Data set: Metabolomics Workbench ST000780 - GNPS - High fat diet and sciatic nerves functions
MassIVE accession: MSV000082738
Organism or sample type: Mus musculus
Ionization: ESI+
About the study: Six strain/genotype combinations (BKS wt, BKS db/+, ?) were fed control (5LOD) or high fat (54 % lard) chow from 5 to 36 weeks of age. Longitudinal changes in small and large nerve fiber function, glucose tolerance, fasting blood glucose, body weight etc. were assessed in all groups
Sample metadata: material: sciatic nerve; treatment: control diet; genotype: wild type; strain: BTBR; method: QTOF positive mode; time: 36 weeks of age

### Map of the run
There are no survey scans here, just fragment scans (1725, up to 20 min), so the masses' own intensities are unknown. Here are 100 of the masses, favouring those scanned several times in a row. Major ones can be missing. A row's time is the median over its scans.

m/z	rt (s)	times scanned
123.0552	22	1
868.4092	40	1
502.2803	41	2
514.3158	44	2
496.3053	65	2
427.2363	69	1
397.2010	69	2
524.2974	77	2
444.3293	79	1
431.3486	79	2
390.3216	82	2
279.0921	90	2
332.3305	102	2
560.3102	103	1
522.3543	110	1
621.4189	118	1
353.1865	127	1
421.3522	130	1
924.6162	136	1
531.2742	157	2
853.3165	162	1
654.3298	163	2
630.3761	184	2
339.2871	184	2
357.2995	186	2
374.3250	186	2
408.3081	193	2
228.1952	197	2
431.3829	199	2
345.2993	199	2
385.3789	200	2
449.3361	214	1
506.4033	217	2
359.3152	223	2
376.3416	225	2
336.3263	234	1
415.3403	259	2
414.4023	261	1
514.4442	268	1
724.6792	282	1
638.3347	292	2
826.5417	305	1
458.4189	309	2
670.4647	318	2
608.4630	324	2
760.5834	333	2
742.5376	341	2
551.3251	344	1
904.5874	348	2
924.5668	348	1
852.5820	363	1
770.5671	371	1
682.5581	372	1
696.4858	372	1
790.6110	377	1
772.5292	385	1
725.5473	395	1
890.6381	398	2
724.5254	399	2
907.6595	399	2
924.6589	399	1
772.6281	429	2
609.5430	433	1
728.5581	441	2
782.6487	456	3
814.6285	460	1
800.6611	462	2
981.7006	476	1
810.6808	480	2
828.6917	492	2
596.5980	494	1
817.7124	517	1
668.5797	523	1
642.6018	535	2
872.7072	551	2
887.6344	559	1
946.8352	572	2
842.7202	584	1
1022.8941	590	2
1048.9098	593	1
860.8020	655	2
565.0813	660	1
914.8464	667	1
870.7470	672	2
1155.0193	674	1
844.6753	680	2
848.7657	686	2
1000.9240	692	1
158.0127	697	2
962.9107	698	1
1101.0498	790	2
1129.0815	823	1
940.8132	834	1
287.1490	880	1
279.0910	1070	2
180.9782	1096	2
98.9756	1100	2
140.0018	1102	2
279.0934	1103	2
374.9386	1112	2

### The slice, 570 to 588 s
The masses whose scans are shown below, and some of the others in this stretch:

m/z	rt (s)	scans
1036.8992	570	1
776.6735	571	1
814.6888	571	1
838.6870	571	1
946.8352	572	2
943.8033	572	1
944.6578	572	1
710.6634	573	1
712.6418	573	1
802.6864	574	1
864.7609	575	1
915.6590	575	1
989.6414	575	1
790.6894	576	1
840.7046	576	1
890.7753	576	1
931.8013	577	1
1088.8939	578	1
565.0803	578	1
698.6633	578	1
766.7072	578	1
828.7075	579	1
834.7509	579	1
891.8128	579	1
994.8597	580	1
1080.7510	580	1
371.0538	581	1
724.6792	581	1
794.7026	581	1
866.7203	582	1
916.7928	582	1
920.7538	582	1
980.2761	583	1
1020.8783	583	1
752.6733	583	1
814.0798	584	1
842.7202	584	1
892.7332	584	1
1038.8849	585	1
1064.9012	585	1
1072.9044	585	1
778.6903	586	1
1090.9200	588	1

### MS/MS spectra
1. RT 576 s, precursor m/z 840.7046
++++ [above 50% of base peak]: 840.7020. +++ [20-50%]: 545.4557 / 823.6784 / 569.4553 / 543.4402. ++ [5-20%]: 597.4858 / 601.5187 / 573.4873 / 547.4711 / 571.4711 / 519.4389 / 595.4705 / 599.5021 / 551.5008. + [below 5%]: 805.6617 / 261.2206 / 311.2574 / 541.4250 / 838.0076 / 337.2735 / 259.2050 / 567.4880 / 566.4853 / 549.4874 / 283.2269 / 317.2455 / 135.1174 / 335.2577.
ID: Lipid: TG 50:6 (C53H90O6, [M+NH4]+).
Peak assignments:
- 259.2050: C18H27O+
- 261.2206: C18H29O+
- 311.2574: C19H35O3+
- 337.2735: C21H37O3+
- 519.4389: C33H59O4+
- 541.4250: C35H57O4+
- 543.4402: C35H59O4+
- 545.4557: C35H61O4+
- 547.4711: C35H63O4+
- 551.5008: C35H67O4+
- 569.4553: C37H61O4+
- 571.4711: C37H63O4+
- 573.4873: C37H65O4+
- 595.4705: C39H63O4+
- 597.4858: C39H65O4+
- 599.5021: C39H67O4+
- 601.5187: C39H69O4+
- 823.6784: C53H91O6+ loss of NH3
- 840.7020: precursor

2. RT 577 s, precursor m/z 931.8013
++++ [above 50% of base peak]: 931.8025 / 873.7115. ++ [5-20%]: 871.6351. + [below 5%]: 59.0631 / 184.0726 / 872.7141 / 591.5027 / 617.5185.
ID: The ion is C57H107N2O7+. Another ion of the same compound would help confirm this.

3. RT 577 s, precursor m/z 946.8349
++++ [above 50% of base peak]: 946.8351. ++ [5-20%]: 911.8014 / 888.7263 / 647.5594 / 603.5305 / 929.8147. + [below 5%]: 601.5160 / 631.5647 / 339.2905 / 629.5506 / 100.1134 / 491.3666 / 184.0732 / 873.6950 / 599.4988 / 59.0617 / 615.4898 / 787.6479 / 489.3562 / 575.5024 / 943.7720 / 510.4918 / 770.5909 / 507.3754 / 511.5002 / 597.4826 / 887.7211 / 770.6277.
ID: Ion formula probably C59H112NO7+.
Peak assignments:
- 339.2905: C21H39O3+
- 489.3562: C30H49O5+
- 510.4918: C32H64NO3+
- 575.5024: C37H67O4+
- 601.5160: C39H69O4+
- 603.5305: C39H71O4+
- 629.5506: C41H73O4+
- 631.5647: C41H75O4+
- 647.5594: C41H75O5+
- 911.8014: C59H107O6+ loss of H2O + NH3
- 929.8147: C59H109O7+ loss of NH3
- 946.8351: precursor

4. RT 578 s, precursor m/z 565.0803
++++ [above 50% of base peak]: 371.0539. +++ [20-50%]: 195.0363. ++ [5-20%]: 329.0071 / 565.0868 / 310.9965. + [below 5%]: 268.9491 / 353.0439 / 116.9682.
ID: Tentative formulas, best first: C27H22N2O8PS+, score 0.13.

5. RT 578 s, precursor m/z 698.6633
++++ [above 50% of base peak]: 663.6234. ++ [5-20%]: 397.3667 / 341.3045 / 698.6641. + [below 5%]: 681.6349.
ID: Ion formula probably C43H88NO5+.
Peak assignments:
- 341.3045: C21H41O3+
- 397.3667: C25H49O3+
- 663.6234: C43H83O4+ loss of H2O + NH3
- 698.6641: precursor

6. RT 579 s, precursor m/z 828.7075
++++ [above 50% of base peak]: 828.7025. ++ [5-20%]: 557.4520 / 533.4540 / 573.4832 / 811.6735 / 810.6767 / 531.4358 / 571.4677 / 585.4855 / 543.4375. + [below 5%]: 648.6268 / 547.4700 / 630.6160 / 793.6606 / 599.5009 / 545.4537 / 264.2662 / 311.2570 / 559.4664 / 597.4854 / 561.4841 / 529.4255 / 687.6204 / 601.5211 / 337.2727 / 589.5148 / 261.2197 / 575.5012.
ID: The ion is C52H94NO6+. Estimated probability 0.95. Likely class: Glycerolipids.
Peak assignments:
- 261.2197: C18H29O+
- 311.2570: C19H35O3+
- 337.2727: C21H37O3+
- 529.4255: C34H57O4+
- 533.4540: C34H61O4+
- 543.4375: C35H59O4+
- 545.4537: C35H61O4+
- 547.4700: C35H63O4+
- 557.4520: C36H61O4+
- 561.4841: C36H65O4+
- 571.4677: C37H63O4+
- 573.4832: C37H65O4+
- 575.5012: C37H67O4+
- 585.4855: C38H65O4+
- 589.5148: C38H69O4+
- 597.4854: C39H65O4+
- 599.5009: C39H67O4+
- 601.5211: C39H69O4+
- 630.6160: C42H80NO2+
- 648.6268: C42H82NO3+
- 828.7025: precursor

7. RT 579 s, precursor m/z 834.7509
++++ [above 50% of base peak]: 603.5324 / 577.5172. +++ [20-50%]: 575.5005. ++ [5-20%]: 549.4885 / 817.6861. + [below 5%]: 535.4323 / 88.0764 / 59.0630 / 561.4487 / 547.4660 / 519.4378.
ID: [M+NH4]+ of TG 49:2, C52H96O6 (rule-based lipid annotation). Sum composition; the individual chains are not resolved.
Peak assignments:
- 88.0764: C4H10NO+
- 535.4323: C33H59O5+
- 549.4885: C35H65O4+
- 575.5005: C37H67O4+
- 577.5172: C37H69O4+
- 603.5324: C39H71O4+

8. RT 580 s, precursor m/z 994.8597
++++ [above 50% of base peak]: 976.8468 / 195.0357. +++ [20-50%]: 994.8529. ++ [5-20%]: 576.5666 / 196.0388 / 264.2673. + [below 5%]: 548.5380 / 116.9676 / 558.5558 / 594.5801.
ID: Ion C60H116NO9+, likely [M+H]+ of C60H115NO9; structure open. Estimated probability 0.87.
Candidates for C60H115NO9 [M+H]+, with the chance of each:
- CCCCCCCCCCCCCC=CC(O)C(COC1OC(CO)C(O)C(O)C1OC(=O)CCCCCCCCCCCCCCC)NC(=O)CCCCCCCCCCCCCCCCCCC (in silico) 17%
- CCCCCCCCCCCCCC=CC(O)C(COC1OC(COC(=O)CCCCCCCCCCCCCCC)C(O)C(O)C1O)NC(=O)CCCCCCCCCCCCCCCCCCC (in silico) 4%
- none of these 79%
Peak assignments:
- 264.2673: C18H34N+
- 548.5380: C36H70NO2+
- 576.5666: C38H74NO2+
- 976.8468: C60H114NO8+ loss of H2O
- 994.8529: precursor

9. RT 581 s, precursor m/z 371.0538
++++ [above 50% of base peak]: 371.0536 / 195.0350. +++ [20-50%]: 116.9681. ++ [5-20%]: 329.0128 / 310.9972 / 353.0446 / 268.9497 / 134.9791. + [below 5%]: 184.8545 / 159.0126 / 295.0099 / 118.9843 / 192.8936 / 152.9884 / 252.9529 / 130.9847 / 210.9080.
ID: Reads as metal adduct ion. Estimated probability 0.78.

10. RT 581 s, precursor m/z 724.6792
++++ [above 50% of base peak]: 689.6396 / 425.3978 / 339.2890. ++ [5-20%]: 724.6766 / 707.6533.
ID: Level 3: DG 18:1_24:0 | C45H86O5 | [M+NH4]+. Chain lengths come from the fragments; sn-positions and double-bond positions are open.
Peak assignments:
- 339.2890: C21H39O3+
- 425.3978: C27H53O3+
- 689.6396: C45H85O4+ loss of H2O + NH3
- 707.6533: C45H87O5+ loss of NH3
- 724.6766: precursor

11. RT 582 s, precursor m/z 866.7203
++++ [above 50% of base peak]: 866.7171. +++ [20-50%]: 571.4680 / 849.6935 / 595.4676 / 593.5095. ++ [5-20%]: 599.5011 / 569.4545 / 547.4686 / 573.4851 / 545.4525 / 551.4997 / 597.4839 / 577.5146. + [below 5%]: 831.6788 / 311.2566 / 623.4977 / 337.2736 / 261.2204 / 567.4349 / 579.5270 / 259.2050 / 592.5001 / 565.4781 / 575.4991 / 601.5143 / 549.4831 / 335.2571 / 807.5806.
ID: Level 3: TG 52:7 | C55H92O6 | [M+NH4]+. Only the total of carbons and double bonds is known.
Peak assignments:
- 259.2050: C18H27O+
- 261.2204: C18H29O+
- 311.2566: C19H35O3+
- 337.2736: C21H37O3+
- 545.4525: C35H61O4+
- 547.4686: C35H63O4+
- 551.4997: C35H67O4+
- 565.4781: C35H65O5+
- 569.4545: C37H61O4+
- 571.4680: C37H63O4+
- 573.4851: C37H65O4+
- 575.4991: C37H67O4+
- 577.5146: C37H69O4+
- 593.5095: C37H69O5+
- 595.4676: C39H63O4+
- 597.4839: C39H65O4+
- 599.5011: C39H67O4+
- 849.6935: C55H93O6+ loss of NH3
- 866.7171: precursor

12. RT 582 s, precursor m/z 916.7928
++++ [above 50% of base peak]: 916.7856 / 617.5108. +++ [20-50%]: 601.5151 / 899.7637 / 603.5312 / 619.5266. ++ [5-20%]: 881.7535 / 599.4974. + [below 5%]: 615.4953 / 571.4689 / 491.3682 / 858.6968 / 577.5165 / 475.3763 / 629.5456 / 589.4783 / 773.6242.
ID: [M+NH4]+ of C57H102O7. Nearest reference: TG 54:4;O; the fit is partial.
Peak assignments:
- 601.5151: C39H69O4+
- 603.5312: C39H71O4+
- 617.5108: C39H69O5+
- 619.5266: C39H71O5+
- 899.7637: C57H103O7+ loss of NH3
- 916.7856: precursor

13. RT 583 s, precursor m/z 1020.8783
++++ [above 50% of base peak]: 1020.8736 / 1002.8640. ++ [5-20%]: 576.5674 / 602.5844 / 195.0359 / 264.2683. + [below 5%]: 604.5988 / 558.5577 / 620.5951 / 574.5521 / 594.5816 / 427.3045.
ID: Ion C62H118NO9+, likely [M+H]+ of C62H117NO9; structure open. Estimated probability 0.95. Likely class: Sphingolipids.
Candidates for C62H117NO9 [M+H]+, with the chance of each:
- CCCCCCC=CCCCCCCCCCC(=O)OC1C(OCC(NC(=O)CCCCCCCCCCCCCCCCCCC)C(O)C=CCCCCCCCCCCCCC)OC(CO)C(O)C1O (in silico) 9%
- CCCCCCCCC=CCCCCCCCC(=O)OCC1OC(OCC(NC(=O)CCCCCCCCCCCCCCCCCCC)C(O)C=CCCCCCCCCCCCCC)C(O)C(O)C1O (in silico) 5%
- none of these 86%
Peak assignments:
- 264.2683: C18H34N+
- 576.5674: C38H74NO2+
- 602.5844: C40H76NO2+
- 604.5988: C40H78NO2+
- 1002.8640: C62H116NO8+ loss of H2O
- 1020.8736: precursor

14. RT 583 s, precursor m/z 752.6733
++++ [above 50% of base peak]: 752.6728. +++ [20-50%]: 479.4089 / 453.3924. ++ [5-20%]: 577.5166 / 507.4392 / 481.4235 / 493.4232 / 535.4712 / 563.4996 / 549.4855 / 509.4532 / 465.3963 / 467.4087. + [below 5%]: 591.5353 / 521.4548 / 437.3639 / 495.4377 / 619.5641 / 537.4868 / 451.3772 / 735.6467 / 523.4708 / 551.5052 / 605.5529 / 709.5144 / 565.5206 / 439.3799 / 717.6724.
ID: Level 3: TG 43:1 | C46H86O6 | [M+NH4]+. Sum composition; the individual chains are not resolved.
Peak assignments:
- 437.3639: C27H49O4+
- 451.3772: C28H51O4+
- 453.3924: C28H53O4+
- 465.3963: C29H53O4+
- 467.4087: C29H55O4+
- 479.4089: C30H55O4+
- 481.4235: C30H57O4+
- 493.4232: C31H57O4+
- 495.4377: C31H59O4+
- 507.4392: C32H59O4+
- 509.4532: C32H61O4+
- 521.4548: C33H61O4+
- 535.4712: C34H63O4+
- 537.4868: C34H65O4+
- 549.4855: C35H65O4+
- 563.4996: C36H67O4+
- 577.5166: C37H69O4+
- 591.5353: C38H71O4+
- 619.5641: C40H75O4+
- 735.6467: C46H87O6+ loss of NH3
- 752.6728: precursor

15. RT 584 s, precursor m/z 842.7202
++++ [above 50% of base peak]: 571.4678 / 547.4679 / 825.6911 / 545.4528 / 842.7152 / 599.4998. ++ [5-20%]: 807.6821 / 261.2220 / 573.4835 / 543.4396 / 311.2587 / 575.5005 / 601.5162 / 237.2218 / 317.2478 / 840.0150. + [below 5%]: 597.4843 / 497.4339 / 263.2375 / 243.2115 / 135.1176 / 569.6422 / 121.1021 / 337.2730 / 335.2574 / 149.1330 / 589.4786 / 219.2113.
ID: Lipid: TG 50:5 (C53H92O6, [M+NH4]+).
Peak assignments:
- 237.2218: C16H29O+
- 261.2220: C18H29O+
- 263.2375: C18H31O+
- 311.2587: C19H35O3+
- 317.2478: C21H33O2+
- 497.4339: C34H57O2+
- 543.4396: C35H59O4+
- 545.4528: C35H61O4+
- 547.4679: C35H63O4+
- 571.4678: C37H63O4+
- 573.4835: C37H65O4+
- 575.5005: C37H67O4+
- 597.4843: C39H65O4+
- 599.4998: C39H67O4+
- 601.5162: C39H69O4+
- 807.6821: C53H91O5+ loss of H2O + NH3
- 825.6911: C53H93O6+ loss of NH3
- 842.7152: precursor

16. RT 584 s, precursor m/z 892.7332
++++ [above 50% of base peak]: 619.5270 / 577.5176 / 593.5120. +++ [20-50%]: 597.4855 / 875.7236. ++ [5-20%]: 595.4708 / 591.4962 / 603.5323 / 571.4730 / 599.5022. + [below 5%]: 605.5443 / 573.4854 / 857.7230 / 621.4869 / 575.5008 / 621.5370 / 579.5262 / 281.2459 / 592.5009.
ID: Lipid: TG 54:8 (C57H94O6, [M+NH4]+). Sum composition; the individual chains are not resolved.
Peak assignments:
- 571.4730: C37H63O4+
- 573.4854: C37H65O4+
- 577.5176: C37H69O4+
- 591.4962: C37H67O5+
- 593.5120: C37H69O5+
- 595.4708: C39H63O4+
- 597.4855: C39H65O4+
- 599.5022: C39H67O4+
- 603.5323: C39H71O4+
- 619.5270: C39H71O5+

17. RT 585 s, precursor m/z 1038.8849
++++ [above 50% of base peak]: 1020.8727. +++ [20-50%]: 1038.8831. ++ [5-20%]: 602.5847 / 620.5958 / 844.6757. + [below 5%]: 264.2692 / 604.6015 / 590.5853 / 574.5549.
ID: Ion C62H120NO10+, likely [M+H]+ of C62H119NO10; structure open. Estimated probability 0.98.
Peak assignments:
- 264.2692: C18H34N+
- 602.5847: C40H76NO2+
- 620.5958: C40H78NO3+
- 1020.8727: C62H118NO9+ loss of H2O
- 1038.8831: precursor

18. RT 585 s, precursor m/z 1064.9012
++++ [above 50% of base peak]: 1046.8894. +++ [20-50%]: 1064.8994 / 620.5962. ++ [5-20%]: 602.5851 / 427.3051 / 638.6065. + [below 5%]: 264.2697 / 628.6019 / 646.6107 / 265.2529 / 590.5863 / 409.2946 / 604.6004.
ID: Ion C64H122NO10+, likely [M+H]+ of C64H121NO10; structure open. Estimated probability 0.98.
Candidates for C64H121NO10 [M+H]+, with the chance of each:
- CCCCCCC=CCCCCCCCCCC(=O)OC1C(OCC(NC(=O)C(O)CCCCCCCCCCCCCCCCCCCC)C(O)C=CCCCCCCCCCCCCC)OC(CO)C(O)C1O 29%
- none of these 71%
Peak assignments:
- 427.3051: C24H43O6+
- 602.5851: C40H76NO2+
- 620.5962: C40H78NO3+
- 638.6065: C40H80NO4+
- 1046.8894: C64H120NO9+ loss of H2O
- 1064.8994: precursor

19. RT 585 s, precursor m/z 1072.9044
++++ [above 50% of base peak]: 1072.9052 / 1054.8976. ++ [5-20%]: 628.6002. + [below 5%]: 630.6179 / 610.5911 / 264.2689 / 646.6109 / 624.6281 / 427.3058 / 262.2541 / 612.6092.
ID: [M+H]+ of HexCer 60:5;O3, C66H121NO9. Estimated probability 0.92.
Peak assignments:
- 264.2689: C18H34N+
- 610.5911: C42H76NO+
- 628.6002: C42H78NO2+
- 630.6179: C42H80NO2+
- 1054.8976: C66H120NO8+ loss of H2O
- 1072.9052: precursor

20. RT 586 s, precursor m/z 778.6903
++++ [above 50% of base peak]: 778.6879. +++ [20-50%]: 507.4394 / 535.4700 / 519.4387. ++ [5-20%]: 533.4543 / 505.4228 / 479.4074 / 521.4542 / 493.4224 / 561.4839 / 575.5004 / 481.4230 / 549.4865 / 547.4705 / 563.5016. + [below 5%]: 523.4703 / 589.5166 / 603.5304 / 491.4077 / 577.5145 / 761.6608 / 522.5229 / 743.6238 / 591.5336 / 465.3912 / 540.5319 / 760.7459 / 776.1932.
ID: Lipid: TG 45:2 (C48H88O6, [M+NH4]+).
Peak assignments:
- 479.4074: C30H55O4+
- 481.4230: C30H57O4+
- 491.4077: C31H55O4+
- 493.4224: C31H57O4+
- 505.4228: C32H57O4+
- 507.4394: C32H59O4+
- 519.4387: C33H59O4+
- 521.4542: C33H61O4+
- 522.5229: C34H68NO2+
- 523.4703: C33H63O4+
- 533.4543: C34H61O4+
- 535.4700: C34H63O4+
- 547.4705: C35H63O4+
- 549.4865: C35H65O4+
- 561.4839: C36H65O4+
- 563.5016: C36H67O4+
- 575.5004: C37H67O4+
- 577.5145: C37H69O4+
- 589.5166: C38H69O4+
- 591.5336: C38H71O4+
- 603.5304: C39H71O4+
- 761.6608: C48H89O6+ loss of NH3
- 778.6879: precursor

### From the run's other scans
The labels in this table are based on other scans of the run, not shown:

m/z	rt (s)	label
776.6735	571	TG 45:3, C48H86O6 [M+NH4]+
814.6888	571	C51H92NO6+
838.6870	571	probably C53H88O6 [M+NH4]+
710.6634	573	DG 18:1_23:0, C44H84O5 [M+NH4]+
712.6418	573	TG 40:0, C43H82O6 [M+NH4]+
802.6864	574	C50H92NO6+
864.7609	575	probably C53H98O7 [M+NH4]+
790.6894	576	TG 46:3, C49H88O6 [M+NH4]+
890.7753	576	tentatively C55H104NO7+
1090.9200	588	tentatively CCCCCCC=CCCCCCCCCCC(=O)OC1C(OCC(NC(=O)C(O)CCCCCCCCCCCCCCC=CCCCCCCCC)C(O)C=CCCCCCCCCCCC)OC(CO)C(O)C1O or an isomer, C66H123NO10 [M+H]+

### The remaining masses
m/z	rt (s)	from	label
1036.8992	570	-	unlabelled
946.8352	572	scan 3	tentatively C59H112NO7+
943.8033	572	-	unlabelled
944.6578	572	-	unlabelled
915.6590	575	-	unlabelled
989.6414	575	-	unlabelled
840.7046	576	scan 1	TG 50:6, C53H90O6 [M+NH4]+
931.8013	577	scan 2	probably C57H107N2O7+
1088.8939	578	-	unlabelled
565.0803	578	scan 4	unlabelled
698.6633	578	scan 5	tentatively C43H88NO5+
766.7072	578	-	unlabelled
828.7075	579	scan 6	C52H94NO6+
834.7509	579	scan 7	TG 49:2, C52H96O6 [M+NH4]+
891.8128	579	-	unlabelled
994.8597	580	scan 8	probably C60H115NO9 [M+H]+
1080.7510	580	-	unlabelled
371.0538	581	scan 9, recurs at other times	probably a metal adduct ion (perhaps background, or a peak's tail)
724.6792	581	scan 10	DG 18:1_24:0, C45H86O5 [M+NH4]+
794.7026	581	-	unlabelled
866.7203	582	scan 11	TG 52:7, C55H92O6 [M+NH4]+
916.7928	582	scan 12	tentatively TG 54:4;O or an isomer, C57H102O7 [M+NH4]+
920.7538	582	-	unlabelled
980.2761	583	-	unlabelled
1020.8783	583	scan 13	probably C62H117NO9 [M+H]+
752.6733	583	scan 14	TG 43:1, C46H86O6 [M+NH4]+
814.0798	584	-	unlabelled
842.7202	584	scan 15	TG 50:5, C53H92O6 [M+NH4]+
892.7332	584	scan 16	TG 54:8, C57H94O6 [M+NH4]+
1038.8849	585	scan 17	probably C62H119NO10 [M+H]+
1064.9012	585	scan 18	probably C64H121NO10 [M+H]+
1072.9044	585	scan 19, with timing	HexCer 60:5;O3, C66H121NO9 [M+H]+, though it may just be [M+H-H2O]+ of the molecule that gives 1090.9200 (C66H123NO10)
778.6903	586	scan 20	TG 45:2, C48H88O6 [M+NH4]+